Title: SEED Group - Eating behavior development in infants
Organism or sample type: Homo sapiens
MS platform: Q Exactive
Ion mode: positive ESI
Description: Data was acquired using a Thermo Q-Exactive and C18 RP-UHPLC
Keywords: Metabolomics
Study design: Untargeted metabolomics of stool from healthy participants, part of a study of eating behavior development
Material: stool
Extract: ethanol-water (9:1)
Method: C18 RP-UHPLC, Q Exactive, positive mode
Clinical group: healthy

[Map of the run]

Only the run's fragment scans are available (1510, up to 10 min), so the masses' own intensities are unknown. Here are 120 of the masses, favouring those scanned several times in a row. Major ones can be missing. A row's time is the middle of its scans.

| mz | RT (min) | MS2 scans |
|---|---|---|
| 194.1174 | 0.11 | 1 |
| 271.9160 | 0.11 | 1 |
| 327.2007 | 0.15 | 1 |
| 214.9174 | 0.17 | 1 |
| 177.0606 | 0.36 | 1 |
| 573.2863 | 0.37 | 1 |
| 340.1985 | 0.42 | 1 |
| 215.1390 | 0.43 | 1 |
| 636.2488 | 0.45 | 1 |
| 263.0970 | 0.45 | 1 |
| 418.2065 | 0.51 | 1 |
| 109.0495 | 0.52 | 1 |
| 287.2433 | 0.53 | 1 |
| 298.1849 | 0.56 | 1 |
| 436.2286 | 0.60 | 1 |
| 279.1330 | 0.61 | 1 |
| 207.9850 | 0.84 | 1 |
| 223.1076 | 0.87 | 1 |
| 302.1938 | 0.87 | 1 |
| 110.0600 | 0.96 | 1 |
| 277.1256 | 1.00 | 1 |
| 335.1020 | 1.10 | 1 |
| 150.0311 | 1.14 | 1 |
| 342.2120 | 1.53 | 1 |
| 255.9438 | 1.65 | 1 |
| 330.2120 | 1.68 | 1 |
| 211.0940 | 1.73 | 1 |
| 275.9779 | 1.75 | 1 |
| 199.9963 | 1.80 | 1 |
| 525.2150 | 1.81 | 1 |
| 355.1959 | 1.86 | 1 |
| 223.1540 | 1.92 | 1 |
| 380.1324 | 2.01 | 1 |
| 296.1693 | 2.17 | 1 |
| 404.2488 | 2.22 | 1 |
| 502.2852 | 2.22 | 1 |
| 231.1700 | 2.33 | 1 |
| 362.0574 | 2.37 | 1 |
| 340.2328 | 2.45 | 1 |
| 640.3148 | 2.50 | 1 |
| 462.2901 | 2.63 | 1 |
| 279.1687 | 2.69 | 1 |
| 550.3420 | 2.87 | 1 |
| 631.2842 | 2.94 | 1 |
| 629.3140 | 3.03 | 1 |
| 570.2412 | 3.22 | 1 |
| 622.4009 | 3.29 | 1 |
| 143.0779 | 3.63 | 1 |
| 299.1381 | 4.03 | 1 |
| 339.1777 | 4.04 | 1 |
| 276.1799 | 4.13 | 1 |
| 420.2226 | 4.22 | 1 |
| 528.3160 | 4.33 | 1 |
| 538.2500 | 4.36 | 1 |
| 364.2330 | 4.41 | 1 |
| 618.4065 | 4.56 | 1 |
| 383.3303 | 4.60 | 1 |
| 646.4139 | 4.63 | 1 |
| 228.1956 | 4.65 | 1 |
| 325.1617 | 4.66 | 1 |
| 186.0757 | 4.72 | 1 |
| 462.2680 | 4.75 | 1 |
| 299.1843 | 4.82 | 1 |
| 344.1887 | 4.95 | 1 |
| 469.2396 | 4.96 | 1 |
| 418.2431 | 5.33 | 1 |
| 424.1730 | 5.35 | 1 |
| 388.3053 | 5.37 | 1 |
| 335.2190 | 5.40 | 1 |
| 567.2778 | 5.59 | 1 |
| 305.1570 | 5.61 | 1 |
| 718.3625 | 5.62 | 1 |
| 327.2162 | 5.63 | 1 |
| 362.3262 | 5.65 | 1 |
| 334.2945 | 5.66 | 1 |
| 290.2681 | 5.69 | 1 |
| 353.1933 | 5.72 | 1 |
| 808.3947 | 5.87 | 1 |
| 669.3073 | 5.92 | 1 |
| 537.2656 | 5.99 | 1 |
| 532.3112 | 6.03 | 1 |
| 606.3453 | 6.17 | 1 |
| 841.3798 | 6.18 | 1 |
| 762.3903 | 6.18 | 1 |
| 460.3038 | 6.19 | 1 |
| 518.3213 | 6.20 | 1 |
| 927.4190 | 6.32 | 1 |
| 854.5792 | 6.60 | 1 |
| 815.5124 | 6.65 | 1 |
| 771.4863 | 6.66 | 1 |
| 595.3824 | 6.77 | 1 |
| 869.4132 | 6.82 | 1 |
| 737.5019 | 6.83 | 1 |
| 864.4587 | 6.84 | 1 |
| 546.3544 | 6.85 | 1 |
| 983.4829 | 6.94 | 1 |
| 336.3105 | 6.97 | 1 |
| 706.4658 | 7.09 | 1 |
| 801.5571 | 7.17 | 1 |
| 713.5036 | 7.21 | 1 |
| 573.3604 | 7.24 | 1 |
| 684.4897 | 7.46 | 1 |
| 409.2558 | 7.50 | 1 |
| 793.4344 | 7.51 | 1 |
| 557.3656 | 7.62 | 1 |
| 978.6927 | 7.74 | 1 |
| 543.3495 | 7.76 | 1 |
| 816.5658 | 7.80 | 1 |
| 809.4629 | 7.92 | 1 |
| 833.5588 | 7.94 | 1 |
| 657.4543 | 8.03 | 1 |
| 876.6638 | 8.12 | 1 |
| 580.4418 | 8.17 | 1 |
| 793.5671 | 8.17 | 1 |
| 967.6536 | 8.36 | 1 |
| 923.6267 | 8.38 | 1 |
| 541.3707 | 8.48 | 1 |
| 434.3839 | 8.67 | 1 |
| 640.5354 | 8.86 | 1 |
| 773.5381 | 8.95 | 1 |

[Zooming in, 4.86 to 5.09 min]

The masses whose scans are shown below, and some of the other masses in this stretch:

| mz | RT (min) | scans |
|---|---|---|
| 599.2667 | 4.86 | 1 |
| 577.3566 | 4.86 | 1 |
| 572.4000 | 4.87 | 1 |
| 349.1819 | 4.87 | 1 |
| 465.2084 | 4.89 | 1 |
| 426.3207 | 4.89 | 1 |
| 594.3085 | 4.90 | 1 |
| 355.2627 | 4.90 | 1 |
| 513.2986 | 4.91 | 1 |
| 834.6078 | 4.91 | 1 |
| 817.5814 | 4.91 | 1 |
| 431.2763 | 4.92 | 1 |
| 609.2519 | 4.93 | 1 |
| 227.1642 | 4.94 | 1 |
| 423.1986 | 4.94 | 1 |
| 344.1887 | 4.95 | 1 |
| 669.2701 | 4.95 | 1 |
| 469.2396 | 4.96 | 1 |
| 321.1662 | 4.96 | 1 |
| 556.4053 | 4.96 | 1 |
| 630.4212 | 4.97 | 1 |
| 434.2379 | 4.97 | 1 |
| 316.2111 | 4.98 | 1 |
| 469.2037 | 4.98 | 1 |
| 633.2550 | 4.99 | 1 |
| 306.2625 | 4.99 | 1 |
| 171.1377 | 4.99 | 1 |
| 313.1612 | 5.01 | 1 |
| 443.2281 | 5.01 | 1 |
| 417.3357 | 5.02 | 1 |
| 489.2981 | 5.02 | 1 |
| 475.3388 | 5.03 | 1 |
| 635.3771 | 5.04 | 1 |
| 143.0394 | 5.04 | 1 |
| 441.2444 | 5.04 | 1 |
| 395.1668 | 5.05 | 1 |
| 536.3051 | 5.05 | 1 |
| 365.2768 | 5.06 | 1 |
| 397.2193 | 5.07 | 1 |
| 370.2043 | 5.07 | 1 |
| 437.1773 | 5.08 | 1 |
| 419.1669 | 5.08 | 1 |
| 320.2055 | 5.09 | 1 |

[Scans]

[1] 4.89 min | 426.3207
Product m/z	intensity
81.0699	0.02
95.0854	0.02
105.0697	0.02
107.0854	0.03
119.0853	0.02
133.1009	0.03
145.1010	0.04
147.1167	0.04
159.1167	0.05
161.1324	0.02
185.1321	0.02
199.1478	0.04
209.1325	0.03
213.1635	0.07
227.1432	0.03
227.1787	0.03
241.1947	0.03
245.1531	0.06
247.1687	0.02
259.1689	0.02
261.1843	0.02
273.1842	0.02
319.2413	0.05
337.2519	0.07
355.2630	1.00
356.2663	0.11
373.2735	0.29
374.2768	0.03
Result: Fragments: 373.2735 C24H37O3+, 355.2630 C24H35O2+, 337.2519 C24H33O+, 213.1635 C16H21+, 199.1478 C15H19+, 159.1167 C12H15+. [M+NH4]+, C24H40O5, CC(CCC(=O)O)C1CCC2C3C(O)CC4CC(O)CCC4(C)C3CC(O)C12C, cholic acid [level 2] Isomers are not excluded.

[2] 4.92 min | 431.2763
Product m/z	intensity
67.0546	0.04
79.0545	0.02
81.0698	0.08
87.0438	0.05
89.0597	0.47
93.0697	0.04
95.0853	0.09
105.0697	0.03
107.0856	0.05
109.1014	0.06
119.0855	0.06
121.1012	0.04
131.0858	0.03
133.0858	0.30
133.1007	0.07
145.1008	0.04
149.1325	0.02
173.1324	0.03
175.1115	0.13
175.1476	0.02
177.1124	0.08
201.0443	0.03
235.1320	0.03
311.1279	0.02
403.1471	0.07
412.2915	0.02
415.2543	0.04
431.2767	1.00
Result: Appears at about the same time as scan 1, and the two masses fit one molecule, C24H40O5, as [M+NH4]+ there and [M+Na]+ here. The ion is then C24H40NaO5+.

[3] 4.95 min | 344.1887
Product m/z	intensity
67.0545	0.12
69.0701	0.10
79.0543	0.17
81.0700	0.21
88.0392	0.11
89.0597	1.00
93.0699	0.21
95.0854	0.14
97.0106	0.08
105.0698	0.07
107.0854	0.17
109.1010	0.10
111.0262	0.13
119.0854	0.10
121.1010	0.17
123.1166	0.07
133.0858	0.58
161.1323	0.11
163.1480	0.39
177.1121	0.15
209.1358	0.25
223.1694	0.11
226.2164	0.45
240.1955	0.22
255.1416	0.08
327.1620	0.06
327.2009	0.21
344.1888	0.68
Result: Likely formula C17H29NO4S ([M+H]+, ion C17H30NO4S+). A better scan would help confirm this. (p = 0.76)

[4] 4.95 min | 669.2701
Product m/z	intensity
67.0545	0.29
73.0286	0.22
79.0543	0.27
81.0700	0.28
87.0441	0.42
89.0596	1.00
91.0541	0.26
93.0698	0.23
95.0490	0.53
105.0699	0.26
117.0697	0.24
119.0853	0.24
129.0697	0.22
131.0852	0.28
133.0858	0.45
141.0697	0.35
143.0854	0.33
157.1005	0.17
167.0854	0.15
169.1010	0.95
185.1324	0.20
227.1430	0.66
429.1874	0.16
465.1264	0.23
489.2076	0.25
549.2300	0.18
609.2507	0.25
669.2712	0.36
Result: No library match. Candidate ion formulas, none certain: C27H45N2O17+ 0.71. If C27H45N2O17+: peaks explained: 227.1430 C16H19O+, 169.1010 C13H13+, 95.0490 C6H7O+, 89.0596 C4H9O2+. Losses from the precursor: C2H4O2 to 609.2507, C6H12O6 to 489.2076.

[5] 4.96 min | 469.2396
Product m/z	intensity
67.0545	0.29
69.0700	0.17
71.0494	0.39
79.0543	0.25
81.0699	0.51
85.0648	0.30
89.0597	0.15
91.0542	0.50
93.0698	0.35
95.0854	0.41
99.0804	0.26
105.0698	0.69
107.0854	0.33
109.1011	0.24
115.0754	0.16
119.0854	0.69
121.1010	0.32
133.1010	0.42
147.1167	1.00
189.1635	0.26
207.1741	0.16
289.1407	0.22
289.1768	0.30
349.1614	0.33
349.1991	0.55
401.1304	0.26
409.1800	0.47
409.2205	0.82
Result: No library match. Candidate ion formulas, none certain: C22H38NaO9+ 0.22. Losses from the precursor: C6H12O6 to 289.1768. By mass alone: 147.1167 C11H15+, 119.0854 C9H11+, 105.0698 C8H9+, 91.0542 C7H7+, 81.0699 C6H9+. Possible markers: 91.0542 (benzyl or tropylium).

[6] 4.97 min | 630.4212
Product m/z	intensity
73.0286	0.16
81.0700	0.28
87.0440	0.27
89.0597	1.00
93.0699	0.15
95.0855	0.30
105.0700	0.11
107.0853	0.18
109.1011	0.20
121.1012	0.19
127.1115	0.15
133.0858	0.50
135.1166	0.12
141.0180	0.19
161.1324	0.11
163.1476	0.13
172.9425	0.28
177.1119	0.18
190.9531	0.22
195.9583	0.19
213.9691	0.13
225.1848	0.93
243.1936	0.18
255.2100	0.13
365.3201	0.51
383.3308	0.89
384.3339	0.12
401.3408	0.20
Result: Fragments: 225.1848 C14H25O2+, 95.0855 C7H11+, 89.0597 C4H9O2+. Likely formula C33H56O10 ([M+NH4]+, ion C33H60NO10+). (p = 0.70)

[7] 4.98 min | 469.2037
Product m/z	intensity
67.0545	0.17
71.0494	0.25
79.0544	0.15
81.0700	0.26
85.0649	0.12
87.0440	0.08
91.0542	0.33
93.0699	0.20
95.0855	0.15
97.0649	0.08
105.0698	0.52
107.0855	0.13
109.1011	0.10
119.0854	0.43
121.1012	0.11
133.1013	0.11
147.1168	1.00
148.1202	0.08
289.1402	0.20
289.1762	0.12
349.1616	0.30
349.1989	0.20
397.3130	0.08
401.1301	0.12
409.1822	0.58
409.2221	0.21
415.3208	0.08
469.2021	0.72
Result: Assigned product ions: 409.1822 C19H30NaO8+, 147.1168 C11H15+. Likely formula C21H34O10 ([M+Na]+, ion C21H34NaO10+). (p = 0.89)

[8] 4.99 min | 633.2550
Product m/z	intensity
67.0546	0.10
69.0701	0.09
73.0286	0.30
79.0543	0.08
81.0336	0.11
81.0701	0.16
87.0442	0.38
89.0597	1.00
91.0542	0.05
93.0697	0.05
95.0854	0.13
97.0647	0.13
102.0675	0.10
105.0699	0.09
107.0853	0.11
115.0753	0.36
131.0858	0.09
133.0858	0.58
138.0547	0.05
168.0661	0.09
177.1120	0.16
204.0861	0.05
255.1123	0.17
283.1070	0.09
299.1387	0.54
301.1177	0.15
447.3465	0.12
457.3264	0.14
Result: Best ion formula, uncertain: C33H37N4O9+. The call may need more than this one scan. (p = 0.65)

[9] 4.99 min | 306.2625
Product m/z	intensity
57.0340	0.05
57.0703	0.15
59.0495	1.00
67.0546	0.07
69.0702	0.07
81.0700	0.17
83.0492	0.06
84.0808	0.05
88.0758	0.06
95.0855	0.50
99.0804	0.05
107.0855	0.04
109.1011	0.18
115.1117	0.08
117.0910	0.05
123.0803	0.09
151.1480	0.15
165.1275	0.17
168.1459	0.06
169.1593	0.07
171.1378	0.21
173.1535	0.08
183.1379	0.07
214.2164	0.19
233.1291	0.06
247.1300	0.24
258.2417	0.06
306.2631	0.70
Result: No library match. Candidate ion formulas, none certain: C16H36NO4+ 0.23. By mass alone: 115.1117 C7H15O+, 95.0855 C7H11+, 81.0700 C6H9+, 59.0495 C3H7O+, 57.0703 C4H9+.

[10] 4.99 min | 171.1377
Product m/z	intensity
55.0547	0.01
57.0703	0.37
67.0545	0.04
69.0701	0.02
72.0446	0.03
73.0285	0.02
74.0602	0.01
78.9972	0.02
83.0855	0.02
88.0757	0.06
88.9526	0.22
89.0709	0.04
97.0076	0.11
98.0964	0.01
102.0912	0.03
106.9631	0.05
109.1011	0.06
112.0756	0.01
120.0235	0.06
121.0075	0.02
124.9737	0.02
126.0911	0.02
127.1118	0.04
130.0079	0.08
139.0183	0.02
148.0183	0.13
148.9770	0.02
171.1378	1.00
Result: Fragments: 127.1118 C8H15O+, 109.1011 C8H13+, 67.0545 C5H7+, 57.0703 C4H9+. [M+H-H2O]+ of C10H20O3; a weak lead is 2-hydroxyethyl octanoate, CCCCCCCC(=O)OCCO or something close to it.

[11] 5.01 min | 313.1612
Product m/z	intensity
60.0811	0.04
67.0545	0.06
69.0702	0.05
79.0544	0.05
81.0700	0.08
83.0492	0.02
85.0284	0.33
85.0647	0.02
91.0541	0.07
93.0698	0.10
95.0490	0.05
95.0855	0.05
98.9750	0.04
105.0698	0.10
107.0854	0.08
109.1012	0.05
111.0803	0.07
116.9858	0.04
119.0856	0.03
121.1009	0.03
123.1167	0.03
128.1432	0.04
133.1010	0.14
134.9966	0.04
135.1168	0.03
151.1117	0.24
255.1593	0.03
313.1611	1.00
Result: Assigned ions: 151.1117 C10H15O+, 85.0284 C4H5O2+. Best ion formula, uncertain: C14H26NaO6+. (p = 0.59)

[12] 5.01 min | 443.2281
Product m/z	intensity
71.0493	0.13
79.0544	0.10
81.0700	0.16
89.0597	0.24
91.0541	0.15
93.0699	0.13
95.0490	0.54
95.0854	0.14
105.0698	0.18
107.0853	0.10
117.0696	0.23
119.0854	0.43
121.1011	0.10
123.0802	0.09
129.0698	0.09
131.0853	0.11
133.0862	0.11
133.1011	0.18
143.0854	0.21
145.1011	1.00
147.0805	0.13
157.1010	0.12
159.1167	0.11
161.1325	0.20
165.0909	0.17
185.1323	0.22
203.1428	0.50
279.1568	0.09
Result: Peaks explained: 145.1011 C11H13+, 95.0490 C6H7O+. Likely formula C22H34O9 ([M+H]+, ion C22H35O9+). (p = 0.85)

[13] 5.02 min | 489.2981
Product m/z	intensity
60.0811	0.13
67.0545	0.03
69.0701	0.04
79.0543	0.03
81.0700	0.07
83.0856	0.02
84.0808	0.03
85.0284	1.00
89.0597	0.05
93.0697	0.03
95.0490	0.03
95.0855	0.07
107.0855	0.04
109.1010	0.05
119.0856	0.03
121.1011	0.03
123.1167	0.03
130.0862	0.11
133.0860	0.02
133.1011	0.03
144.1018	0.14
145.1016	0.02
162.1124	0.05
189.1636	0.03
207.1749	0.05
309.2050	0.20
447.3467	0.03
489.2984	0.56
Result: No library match. Candidate ion formulas, none certain: C24H45N2O6S+ 0.15. By mass alone: 144.1018 C7H14NO2+, 130.0862 C6H12NO2+, 85.0284 C4H5O2+, 81.0700 C6H9+, 60.0811 C3H10N+. Possible markers: 85.0284 (the acylcarnitine marker).

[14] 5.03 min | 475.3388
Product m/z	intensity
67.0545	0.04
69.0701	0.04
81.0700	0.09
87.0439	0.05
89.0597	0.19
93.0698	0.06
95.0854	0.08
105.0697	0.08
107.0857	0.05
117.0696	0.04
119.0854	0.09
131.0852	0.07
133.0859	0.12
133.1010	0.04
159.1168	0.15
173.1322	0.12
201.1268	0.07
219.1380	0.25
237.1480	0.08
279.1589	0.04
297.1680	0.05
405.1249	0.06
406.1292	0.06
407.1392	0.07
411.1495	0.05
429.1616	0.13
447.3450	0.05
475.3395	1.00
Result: Fragment formulas: 219.1380 C14H19O2+, 173.1322 C13H17+, 159.1168 C12H15+, 81.0700 C6H9+. Likely formula C27H48O5 ([M+Na]+, ion C27H48NaO5+). (p = 0.80)

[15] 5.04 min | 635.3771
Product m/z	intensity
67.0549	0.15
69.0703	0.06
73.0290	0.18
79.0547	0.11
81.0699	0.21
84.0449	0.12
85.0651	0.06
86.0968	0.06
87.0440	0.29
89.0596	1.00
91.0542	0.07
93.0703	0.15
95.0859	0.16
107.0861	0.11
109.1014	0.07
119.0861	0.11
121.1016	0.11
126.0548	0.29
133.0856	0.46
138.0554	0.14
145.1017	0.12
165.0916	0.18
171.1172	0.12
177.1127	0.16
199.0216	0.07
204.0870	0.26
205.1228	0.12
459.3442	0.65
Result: Elutes with scan 6, and together they fit one molecule, C33H56O10, as [M+NH4]+ there and [M+Na]+ here. That would make the ion C33H56NaO10+.

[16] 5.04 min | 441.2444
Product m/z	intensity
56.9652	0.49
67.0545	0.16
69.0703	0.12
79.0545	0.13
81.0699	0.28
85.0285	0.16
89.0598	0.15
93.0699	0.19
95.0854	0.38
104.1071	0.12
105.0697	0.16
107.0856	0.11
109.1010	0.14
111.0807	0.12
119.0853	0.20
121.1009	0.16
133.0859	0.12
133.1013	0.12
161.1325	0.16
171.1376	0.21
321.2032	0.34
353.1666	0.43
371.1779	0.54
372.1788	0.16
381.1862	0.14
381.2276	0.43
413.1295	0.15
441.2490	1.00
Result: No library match. No formula scored well. By mass alone: 171.1376 C10H19O2+, 119.0853 C9H11+, 95.0854 C7H11+, 93.0699 C7H9+, 81.0699 C6H9+.

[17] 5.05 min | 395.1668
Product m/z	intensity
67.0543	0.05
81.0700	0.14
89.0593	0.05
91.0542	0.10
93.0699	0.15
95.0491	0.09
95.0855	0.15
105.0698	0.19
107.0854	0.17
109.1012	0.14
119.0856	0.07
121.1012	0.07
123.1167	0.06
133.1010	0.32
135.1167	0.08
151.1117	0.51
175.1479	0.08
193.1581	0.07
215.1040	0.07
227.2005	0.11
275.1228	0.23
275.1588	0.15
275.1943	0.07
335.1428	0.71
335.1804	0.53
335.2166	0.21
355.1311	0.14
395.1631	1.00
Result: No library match. No formula scored well. Losses from the precursor: C6H12O6 to 215.1040. By mass alone: 151.1117 C10H15O+, 107.0854 C8H11+, 105.0698 C8H9+, 95.0855 C7H11+, 93.0699 C7H9+.

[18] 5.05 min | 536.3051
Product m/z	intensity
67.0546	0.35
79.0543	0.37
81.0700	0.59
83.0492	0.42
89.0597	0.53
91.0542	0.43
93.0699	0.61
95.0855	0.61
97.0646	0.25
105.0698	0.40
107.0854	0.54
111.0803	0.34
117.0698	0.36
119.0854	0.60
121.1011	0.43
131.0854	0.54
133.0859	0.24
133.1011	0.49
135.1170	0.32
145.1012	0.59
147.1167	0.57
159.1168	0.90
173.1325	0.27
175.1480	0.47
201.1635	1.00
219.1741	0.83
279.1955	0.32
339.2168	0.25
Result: Peaks explained: 219.1741 C15H23O+, 201.1635 C15H21+, 159.1168 C12H15+, 119.0854 C9H11+, 95.0855 C7H11+, 93.0699 C7H9+. Likely formula C25H42O11 ([M+NH4]+, ion C25H46NO11+). (p = 0.81)

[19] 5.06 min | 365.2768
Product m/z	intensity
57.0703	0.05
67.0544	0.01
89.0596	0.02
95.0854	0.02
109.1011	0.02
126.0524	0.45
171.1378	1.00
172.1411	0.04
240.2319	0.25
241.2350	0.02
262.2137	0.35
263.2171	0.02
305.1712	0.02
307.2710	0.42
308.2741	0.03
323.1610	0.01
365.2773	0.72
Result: Fragments: 307.2710 C17H36N2NaO+, 262.2137 C15H29NNaO+, 240.2319 C15H30NO+, 171.1378 C10H19O2+, 126.0524 C4H9NNaO2+, 57.0703 C4H9+. [M+Na]+ of C19H38N2O3; probably Lauramidopropyl betaine, CCCCCCCCCCCC(=O)NCCC[N+](C)(C)CC(=O)[O-] or a near isomer. (p = 0.85)

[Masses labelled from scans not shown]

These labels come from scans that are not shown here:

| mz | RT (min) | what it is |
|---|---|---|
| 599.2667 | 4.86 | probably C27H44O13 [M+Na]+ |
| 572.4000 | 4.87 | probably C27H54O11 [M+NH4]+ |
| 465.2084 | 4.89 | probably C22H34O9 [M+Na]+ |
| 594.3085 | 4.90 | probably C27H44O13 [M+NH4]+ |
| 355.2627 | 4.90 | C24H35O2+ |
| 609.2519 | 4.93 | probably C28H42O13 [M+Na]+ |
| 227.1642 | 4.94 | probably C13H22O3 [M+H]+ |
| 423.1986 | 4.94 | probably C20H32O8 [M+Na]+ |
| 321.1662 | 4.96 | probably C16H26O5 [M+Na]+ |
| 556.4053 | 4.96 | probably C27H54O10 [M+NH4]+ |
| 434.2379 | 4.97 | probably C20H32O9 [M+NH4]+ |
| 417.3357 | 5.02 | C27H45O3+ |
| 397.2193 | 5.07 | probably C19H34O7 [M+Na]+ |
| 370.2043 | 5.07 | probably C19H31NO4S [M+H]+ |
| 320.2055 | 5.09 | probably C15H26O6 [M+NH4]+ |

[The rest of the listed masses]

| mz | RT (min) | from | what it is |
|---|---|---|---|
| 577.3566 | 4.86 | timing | probably [M+Na]+ of the molecule that gives 572.4000 (C27H54O11) |
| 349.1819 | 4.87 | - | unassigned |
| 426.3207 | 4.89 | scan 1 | putatively cholic acid, C24H40O5 [M+NH4]+ |
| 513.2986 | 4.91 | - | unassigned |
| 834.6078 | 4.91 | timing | probably [2M+NH4]+ of the molecule that gives 426.3207 (putatively cholic acid) |
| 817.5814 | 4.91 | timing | probably [2M+H]+ of the molecule that gives 426.3207 (putatively cholic acid) |
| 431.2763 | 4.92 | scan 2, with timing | probably [M+Na]+ of the molecule that gives 426.3207 (putatively cholic acid) |
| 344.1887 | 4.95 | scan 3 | probably C17H29NO4S [M+H]+ |
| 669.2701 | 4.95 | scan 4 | unassigned |
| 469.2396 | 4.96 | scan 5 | unassigned |
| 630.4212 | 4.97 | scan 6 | probably C33H56O10 [M+NH4]+ |
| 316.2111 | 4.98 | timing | probably [M+NH4]+ of the molecule that gives 321.1662 (C16H26O5) |
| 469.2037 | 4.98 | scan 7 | probably C21H34O10 [M+Na]+ |
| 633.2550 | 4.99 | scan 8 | tentatively C33H37N4O9+ |
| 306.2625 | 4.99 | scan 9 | unassigned |
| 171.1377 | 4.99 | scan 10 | tentatively 2-hydroxyethyl octanoate or an isomer, C10H20O3 [M+H-H2O]+ |
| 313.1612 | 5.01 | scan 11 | tentatively C14H26NaO6+ |
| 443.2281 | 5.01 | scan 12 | probably C22H34O9 [M+H]+ |
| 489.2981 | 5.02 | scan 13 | unassigned |
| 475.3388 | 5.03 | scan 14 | probably C27H48O5 [M+Na]+ |
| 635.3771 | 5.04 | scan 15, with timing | probably [M+Na]+ of the molecule that gives 630.4212 (C33H56O10) |
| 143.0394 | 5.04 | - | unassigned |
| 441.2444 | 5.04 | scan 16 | unassigned |
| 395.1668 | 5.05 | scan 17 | unassigned |
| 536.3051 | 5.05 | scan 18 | probably C25H42O11 [M+NH4]+ |
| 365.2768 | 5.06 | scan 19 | likely Lauramidopropyl betaine or an isomer, C19H38N2O3 [M+Na]+, usually a lab contaminant |
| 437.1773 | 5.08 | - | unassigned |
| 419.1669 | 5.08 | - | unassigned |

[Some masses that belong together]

- At 4.87 min, 2 masses probably come from one molecule, C27H54O11: 572.4000 [M+NH4]+ and 577.3566 [M+Na]+.
- At 4.89 min, 4 masses probably come from one molecule, putatively cholic acid (C24H40O5): 426.3207 [M+NH4]+, 431.2763 [M+Na]+, 817.5814 [2M+H]+ and 834.6078 [2M+NH4]+.
- At 4.96 min, 2 masses probably come from one molecule, C16H26O5: 321.1662 [M+Na]+ and 316.2111 [M+NH4]+.
- At 4.97 min, 2 masses probably come from one molecule, C33H56O10: 630.4212 [M+NH4]+ and 635.3771 [M+Na]+.